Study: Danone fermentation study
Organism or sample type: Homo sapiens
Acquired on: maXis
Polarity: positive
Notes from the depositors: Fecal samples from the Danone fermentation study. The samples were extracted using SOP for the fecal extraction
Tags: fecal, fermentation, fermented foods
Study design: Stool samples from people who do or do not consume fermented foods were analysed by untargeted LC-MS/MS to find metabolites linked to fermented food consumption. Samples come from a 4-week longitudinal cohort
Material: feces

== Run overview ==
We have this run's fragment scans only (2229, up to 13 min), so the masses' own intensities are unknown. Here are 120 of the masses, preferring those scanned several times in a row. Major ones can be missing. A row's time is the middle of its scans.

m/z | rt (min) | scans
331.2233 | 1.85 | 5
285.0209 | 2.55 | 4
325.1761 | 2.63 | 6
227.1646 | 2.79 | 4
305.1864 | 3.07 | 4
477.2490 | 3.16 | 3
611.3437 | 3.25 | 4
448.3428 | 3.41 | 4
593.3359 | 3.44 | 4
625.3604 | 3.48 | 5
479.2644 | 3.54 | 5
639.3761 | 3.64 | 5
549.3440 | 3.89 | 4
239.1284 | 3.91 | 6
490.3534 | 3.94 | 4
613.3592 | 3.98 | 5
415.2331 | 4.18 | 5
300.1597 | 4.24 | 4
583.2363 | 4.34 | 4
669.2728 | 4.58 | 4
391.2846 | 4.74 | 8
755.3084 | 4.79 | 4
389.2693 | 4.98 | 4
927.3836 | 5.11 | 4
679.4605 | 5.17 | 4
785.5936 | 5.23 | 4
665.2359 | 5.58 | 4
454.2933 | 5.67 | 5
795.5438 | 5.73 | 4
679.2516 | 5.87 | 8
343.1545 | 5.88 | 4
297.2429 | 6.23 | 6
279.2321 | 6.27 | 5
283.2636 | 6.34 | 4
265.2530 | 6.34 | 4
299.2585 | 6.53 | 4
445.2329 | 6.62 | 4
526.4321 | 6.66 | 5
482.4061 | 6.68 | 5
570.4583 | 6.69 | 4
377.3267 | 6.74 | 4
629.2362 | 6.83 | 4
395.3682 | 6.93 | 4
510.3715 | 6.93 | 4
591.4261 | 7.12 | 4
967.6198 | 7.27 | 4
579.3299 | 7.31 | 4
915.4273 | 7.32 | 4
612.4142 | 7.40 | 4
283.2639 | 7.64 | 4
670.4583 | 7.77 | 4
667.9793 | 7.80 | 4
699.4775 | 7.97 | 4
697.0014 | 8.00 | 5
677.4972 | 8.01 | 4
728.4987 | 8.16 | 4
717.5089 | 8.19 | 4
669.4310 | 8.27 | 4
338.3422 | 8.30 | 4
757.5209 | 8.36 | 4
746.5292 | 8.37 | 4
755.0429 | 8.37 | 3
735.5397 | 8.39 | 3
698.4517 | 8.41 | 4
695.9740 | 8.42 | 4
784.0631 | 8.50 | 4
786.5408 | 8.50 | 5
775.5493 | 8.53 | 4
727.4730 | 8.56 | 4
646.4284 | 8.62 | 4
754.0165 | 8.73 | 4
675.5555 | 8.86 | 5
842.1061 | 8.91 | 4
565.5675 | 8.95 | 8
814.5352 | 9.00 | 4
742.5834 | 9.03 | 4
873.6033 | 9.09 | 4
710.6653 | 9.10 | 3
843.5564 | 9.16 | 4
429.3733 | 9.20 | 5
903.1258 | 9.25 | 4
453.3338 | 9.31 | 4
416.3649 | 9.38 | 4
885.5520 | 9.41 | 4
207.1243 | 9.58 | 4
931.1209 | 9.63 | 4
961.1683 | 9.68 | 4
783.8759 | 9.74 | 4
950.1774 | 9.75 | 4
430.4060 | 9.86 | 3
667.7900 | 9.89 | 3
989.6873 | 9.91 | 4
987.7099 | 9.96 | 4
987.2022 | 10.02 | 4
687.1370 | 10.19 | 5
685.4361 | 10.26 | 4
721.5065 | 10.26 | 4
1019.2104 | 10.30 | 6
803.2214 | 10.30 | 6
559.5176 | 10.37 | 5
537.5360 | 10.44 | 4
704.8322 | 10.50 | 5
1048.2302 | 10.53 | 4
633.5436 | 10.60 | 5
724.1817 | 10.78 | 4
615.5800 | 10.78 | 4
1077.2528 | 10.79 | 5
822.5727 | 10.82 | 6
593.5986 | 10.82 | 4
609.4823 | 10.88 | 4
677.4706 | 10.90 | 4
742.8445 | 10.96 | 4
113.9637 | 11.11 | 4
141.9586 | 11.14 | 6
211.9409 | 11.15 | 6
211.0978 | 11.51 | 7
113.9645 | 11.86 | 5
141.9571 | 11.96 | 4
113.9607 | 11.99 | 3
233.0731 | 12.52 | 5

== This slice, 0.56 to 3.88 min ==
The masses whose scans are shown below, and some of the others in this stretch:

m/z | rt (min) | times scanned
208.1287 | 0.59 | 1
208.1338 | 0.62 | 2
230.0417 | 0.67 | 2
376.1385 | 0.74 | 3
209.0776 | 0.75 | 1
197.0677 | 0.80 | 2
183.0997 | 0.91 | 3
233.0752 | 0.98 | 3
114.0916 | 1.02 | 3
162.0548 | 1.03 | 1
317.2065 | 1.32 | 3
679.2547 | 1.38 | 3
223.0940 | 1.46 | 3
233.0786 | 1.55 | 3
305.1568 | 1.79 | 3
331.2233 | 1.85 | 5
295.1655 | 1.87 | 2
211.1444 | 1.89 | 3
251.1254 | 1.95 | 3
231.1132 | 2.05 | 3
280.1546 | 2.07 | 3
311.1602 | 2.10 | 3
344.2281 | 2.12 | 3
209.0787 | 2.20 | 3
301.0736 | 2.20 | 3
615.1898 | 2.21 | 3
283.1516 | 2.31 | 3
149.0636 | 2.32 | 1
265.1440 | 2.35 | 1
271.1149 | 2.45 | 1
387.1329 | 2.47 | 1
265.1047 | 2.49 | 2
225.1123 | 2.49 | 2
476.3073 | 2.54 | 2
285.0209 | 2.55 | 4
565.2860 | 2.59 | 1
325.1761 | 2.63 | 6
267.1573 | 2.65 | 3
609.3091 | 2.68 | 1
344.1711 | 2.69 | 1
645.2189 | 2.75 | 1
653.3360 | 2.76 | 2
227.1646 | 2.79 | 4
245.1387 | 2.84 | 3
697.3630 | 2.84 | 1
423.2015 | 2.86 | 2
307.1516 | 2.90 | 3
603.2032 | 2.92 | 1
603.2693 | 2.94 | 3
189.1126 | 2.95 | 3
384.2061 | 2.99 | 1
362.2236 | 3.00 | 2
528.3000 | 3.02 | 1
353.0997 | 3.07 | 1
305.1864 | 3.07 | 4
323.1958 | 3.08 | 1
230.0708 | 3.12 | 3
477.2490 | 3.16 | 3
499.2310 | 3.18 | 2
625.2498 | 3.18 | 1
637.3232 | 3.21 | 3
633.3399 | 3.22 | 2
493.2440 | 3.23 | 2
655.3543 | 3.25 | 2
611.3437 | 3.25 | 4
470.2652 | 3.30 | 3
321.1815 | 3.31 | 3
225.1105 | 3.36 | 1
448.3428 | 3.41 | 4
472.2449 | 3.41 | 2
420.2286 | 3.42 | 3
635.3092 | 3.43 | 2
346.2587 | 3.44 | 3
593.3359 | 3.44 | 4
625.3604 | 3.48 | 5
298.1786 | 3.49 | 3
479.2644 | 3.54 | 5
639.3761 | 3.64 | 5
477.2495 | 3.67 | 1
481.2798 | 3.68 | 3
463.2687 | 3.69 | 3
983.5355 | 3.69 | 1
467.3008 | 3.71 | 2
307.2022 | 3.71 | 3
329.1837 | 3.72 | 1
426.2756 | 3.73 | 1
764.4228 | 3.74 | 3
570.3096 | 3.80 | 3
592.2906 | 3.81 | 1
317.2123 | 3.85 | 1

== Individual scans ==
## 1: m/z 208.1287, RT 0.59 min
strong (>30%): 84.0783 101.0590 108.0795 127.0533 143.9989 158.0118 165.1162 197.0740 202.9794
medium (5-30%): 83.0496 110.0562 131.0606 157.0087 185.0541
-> Unknown.

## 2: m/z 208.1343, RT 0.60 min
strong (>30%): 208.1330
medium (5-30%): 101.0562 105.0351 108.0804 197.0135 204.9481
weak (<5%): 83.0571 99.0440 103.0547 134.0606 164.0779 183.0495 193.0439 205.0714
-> Tentative composition C12H18NO2+. A better scan would help confirm this.

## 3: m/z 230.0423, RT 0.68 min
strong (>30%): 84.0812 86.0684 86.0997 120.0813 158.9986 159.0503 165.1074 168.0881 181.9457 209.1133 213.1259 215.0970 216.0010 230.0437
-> The ion is C10H9NNaO4+. Another ion of the same compound would help confirm this.

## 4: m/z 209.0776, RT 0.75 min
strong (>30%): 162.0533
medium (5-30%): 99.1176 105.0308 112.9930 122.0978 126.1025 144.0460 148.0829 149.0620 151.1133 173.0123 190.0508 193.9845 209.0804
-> Tentative composition C9H14NaO4+. A better scan would help confirm this. Some main peaks are unassigned, so the spectrum may be mixed.

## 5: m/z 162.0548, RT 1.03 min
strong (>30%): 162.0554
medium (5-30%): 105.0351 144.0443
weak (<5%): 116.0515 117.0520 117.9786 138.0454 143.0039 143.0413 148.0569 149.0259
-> Ion C9H8NO2+, likely [M+H]+ of C9H7NO2; structure open.

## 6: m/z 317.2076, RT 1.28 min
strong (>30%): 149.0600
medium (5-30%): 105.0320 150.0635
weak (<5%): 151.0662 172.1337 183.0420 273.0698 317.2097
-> Ranked ion formulas (unconfirmed): C15H29N2O5+, score 0.14.

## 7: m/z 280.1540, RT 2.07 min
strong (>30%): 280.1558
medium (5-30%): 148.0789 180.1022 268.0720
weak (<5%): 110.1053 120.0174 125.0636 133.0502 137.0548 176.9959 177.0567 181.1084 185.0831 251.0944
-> Tentative composition C15H22NO4+.

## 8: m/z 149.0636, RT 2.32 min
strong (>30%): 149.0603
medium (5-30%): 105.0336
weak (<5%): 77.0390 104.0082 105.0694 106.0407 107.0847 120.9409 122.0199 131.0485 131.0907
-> No annotation.

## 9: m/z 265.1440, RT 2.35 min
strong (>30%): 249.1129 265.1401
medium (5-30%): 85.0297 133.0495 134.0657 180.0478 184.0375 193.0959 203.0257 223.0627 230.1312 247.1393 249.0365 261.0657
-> Unknown.

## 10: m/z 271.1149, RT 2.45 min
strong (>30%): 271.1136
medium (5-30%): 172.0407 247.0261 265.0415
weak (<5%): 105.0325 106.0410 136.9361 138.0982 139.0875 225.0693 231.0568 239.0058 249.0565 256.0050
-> No confident match or formula.

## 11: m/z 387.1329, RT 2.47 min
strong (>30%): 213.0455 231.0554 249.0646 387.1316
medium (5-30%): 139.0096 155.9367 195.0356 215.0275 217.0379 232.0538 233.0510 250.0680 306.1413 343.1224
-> Not annotated.

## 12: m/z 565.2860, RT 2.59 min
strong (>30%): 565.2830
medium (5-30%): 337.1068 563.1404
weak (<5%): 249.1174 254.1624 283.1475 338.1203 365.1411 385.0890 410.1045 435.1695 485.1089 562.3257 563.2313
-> Tentative composition C24H46NaO13+. Another ion of the same compound would help confirm this.

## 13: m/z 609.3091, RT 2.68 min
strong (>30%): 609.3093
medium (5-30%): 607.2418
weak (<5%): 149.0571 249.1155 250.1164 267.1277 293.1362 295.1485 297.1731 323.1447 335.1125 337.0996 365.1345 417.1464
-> The ion is C26H50NaO14+. Another ion of the same compound would help confirm this.

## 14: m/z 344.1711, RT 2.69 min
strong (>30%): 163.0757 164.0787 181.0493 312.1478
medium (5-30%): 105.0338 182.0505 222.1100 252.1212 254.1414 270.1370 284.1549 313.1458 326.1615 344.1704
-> Neutral losses: H2O to 326.1615.

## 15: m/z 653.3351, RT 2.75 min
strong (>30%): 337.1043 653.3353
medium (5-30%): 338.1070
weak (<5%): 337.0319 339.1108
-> Tentative composition C28H54NaO15+. Another ion of the same compound would help confirm this.

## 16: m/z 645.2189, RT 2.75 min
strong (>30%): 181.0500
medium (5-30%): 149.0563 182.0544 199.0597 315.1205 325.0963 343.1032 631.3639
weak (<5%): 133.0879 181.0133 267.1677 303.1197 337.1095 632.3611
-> Tentative composition C32H37O14+.
Fragment ions:
181.0133: C8H5O5+
181.0500: C9H9O4+
199.0597: C9H11O5+
343.1032: C15H19O9+

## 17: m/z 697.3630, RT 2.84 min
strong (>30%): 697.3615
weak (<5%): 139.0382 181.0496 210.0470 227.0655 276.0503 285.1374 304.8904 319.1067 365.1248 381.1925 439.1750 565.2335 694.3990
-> The ion is C30H58NaO16+. Another ion of the same compound would help confirm this.

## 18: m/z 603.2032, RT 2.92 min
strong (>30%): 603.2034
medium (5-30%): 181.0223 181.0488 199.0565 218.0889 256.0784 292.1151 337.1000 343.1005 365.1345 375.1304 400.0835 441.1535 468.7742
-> Tentative composition C28H36NaO13+. A better scan would help confirm this.

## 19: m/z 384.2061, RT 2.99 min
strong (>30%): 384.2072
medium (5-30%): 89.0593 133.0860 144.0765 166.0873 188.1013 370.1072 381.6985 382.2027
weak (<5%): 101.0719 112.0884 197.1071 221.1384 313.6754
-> By mass alone: 144.0765 C5H10N3O2+, 133.0860 C6H13O3+, 89.0593 C4H9O2+. Often a marker: 133.0860 (polyethylene glycol unit), 89.0593 (polyethylene glycol unit); isomers are possible.

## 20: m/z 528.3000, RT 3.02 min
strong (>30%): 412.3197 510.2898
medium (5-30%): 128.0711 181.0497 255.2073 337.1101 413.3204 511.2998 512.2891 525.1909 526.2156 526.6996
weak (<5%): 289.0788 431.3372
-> Ion C27H46NO7S+, likely [M+H]+ of C27H45NO7S; structure open. Likely class: Steroids and steroid derivatives.
Fragment ions:
128.0711: C6H10NO2+
181.0497: C9H9O4+
510.2898: C27H44NO6S+

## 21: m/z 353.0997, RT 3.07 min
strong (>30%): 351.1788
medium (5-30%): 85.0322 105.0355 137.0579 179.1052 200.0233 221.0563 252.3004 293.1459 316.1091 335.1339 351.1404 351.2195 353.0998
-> Tentative composition C18H18NaO6+. Some main peaks are unassigned, so the spectrum may be mixed.

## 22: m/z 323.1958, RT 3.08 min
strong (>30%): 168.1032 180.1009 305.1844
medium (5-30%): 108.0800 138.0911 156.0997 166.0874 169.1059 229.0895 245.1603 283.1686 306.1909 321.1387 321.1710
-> Tentative composition C17H27N2O4+. Another ion of the same compound would help confirm this.

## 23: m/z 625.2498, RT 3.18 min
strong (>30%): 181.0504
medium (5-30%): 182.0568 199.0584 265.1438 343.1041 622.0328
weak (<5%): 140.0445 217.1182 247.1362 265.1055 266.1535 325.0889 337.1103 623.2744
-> Tentatively COc1cc(C(=O)OCC2OC(OC3CC4(C)COC(C)(C3)C4(O)C=CC(C)=CC(=O)O)C(O)C(O)C2O)cc(OC)c1O or a related isomer (C30H40O14, [M+H]+).
Fragment ions:
181.0504: C9H9O4+
182.0568: C9H10O4+•
265.1438: C15H21O4+
343.1041: C15H19O9+

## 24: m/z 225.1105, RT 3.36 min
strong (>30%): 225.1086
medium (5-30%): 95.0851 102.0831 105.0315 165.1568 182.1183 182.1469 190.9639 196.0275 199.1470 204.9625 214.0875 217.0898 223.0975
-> The ion is C10H18NaO4+. Another ion of the same compound would help confirm this.

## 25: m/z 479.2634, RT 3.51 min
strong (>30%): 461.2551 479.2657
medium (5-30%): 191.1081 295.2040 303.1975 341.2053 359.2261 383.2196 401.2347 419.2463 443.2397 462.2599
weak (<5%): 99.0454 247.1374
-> Tentative composition C26H39O8+. A better scan would help confirm this.

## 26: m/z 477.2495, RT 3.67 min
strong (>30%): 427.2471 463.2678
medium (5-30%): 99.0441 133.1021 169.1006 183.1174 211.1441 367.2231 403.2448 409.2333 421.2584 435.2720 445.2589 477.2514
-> Tentative composition C26H37O8+. A better scan would help confirm this.

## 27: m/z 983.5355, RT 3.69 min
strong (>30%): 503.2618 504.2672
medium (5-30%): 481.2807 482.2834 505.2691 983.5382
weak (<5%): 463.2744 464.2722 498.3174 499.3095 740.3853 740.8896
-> Tentative composition C52H80NaO16+.
Fragment ions:
481.2807: C26H41O8+
503.2618: C26H40NaO8+
983.5382: C52H80NaO16+ (precursor)

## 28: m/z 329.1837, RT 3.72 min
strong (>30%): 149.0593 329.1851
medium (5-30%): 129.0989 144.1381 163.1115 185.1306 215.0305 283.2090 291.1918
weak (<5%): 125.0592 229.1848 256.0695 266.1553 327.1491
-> Ion C17H26N2NaO3+, likely [M+Na]+ of C17H26N2O3; structure open. Another ion of the same compound would help confirm this.
Fragment ions:
125.0592: C7H9O2+
144.1381: C8H18NO+
149.0593: C9H9O2+
163.1115: C11H15O+
329.1851: C17H26N2NaO3+ (precursor)

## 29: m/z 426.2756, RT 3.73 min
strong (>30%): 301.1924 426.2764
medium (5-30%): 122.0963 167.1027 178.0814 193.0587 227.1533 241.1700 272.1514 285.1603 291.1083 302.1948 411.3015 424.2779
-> Tentative composition C25H36N3O3+.
Fragment ions:
122.0963: C8H12N+
241.1700: C16H21N2+
272.1514: C16H20N2O2+•
285.1603: C17H21N2O2+
301.1924: C18H25N2O2+
426.2764: C25H36N3O3+ (precursor)

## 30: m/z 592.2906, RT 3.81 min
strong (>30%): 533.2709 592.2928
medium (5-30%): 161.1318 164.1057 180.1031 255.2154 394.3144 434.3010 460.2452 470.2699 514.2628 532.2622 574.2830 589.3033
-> Ion C29H47NNaO8S+, likely [M+Na]+ of C29H47NO8S; structure open. A better scan would help confirm this.
Fragment ions:
161.1318: C12H17+
164.1057: C8H15NNaO+
180.1031: C10H14NO2+
255.2154: C16H31S+
394.3144: C24H44NOS+
470.2699: C26H41NNaO3S+
574.2830: C29H45NNaO7S+
592.2928: C29H47NNaO8S+ (precursor)

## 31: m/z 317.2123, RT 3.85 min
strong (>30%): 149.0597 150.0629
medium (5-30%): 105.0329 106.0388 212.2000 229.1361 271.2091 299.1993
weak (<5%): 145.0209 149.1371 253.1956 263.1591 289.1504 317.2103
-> Tentative composition C20H29O3+.
Fragment ions:
105.0329: C7H5O+
149.0597: C9H9O2+
253.1956: C19H25+
317.2103: C20H29O3+ (precursor)

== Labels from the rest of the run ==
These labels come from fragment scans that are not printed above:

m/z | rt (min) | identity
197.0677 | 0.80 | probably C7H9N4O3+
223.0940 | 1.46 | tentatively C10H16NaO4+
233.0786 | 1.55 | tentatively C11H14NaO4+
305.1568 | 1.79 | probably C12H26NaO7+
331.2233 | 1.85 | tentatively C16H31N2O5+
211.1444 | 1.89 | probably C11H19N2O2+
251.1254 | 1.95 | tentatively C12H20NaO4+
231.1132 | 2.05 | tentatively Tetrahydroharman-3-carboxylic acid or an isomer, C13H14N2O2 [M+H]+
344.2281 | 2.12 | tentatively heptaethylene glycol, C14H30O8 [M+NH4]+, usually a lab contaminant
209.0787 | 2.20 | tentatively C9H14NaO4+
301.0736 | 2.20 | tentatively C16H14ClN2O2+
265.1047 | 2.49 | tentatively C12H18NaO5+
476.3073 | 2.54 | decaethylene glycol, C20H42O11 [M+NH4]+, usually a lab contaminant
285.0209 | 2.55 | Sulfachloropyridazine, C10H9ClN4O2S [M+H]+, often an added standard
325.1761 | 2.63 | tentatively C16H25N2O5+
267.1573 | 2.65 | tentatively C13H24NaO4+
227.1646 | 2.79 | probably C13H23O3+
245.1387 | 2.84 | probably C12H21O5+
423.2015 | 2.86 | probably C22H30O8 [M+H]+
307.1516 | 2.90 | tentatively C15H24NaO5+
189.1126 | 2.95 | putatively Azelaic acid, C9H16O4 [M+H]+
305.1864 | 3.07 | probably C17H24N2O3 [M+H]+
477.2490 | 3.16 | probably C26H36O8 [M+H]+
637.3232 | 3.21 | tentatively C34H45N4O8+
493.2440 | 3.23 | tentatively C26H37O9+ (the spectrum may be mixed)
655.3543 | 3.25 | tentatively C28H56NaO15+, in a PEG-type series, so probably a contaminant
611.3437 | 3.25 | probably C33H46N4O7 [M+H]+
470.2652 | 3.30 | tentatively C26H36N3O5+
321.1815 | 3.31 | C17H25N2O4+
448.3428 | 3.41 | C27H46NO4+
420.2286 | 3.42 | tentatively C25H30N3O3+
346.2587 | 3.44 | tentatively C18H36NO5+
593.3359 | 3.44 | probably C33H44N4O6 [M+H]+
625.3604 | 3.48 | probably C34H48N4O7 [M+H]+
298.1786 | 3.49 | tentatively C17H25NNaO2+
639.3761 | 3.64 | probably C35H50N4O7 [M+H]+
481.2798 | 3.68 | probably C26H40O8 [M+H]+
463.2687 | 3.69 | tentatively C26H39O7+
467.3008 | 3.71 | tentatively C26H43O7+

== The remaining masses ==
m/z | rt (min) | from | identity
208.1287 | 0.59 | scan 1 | unknown
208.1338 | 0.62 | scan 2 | tentatively C12H18NO2+
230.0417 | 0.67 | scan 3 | probably C10H9NNaO4+
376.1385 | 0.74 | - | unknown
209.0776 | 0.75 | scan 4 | tentatively C9H14NaO4+ (the spectrum may be mixed)
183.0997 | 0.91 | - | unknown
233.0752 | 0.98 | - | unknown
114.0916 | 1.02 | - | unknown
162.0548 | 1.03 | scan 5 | probably C9H7NO2 [M+H]+
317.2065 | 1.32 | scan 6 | unknown
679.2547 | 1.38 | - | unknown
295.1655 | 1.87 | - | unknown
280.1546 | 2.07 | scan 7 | tentatively C15H22NO4+
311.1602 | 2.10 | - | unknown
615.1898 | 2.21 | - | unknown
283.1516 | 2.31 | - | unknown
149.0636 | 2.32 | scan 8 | unknown
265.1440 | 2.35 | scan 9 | unknown
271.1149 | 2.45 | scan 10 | unknown
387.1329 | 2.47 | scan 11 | unknown
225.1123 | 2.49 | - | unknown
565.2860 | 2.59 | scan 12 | tentatively C24H46NaO13+
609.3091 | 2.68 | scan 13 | probably C26H50NaO14+, in a PEG-type series, so probably a contaminant
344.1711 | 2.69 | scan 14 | unknown
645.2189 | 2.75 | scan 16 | tentatively C32H37O14+
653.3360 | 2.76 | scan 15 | tentatively C28H54NaO15+, in a PEG-type series, so probably a contaminant
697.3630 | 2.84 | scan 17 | probably C30H58NaO16+, in a PEG-type series, so probably a contaminant
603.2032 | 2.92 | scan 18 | tentatively C28H36NaO13+
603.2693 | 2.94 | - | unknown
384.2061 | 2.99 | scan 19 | unknown
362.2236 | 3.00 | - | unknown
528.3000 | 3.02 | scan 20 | probably C27H45NO7S [M+H]+
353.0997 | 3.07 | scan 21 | tentatively C18H18NaO6+ (the spectrum may be mixed)
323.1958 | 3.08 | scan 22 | tentatively C17H27N2O4+
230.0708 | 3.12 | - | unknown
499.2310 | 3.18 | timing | probably [M+Na]+ of the molecule that gives 477.2490 (C26H36O8)
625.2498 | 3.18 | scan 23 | tentatively COc1cc(C(=O)OCC2OC(OC3CC4(C)COC(C)(C3)C4(O)C=CC(C)=CC(=O)O)C(O)C(O)C2O)cc(OC)c1O or an isomer, C30H40O14 [M+H]+
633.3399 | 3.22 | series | probably a PEG-type polymer or detergent, one of a series with steps of C2H4O
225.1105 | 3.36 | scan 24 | probably C10H18NaO4+
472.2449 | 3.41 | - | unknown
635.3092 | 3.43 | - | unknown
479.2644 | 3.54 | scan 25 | tentatively C26H39O8+
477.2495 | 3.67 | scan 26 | tentatively C26H37O8+
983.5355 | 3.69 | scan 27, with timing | probably [2M+Na]+ of the molecule that gives 481.2798 (C26H40O8)
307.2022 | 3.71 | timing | probably [M+H]+ of the molecule that gives 329.1837 (C17H26N2O3)
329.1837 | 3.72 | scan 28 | probably C17H26N2O3 [M+Na]+
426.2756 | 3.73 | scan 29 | tentatively C25H36N3O3+
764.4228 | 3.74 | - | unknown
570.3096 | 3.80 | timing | probably [M+H]+ of the molecule that gives 592.2906 (C29H47NO8S)
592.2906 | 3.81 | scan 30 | probably C29H47NO8S [M+Na]+
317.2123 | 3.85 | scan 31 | tentatively C20H29O3+

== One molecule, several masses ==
- At 3.16 min, 2 masses probably come from one molecule, C26H36O8: 477.2490 [M+H]+ and 499.2310 [M+Na]+.
- At 3.68 min, 2 masses probably come from one molecule, C26H40O8: 481.2798 [M+H]+ and 983.5355 [2M+Na]+.
- At 3.72 min, 2 masses probably come from one molecule, C17H26N2O3: 329.1837 [M+Na]+ and 307.2022 [M+H]+.
- At 3.81 min, 2 masses probably come from one molecule, C29H47NO8S: 592.2906 [M+Na]+ and 570.3096 [M+H]+.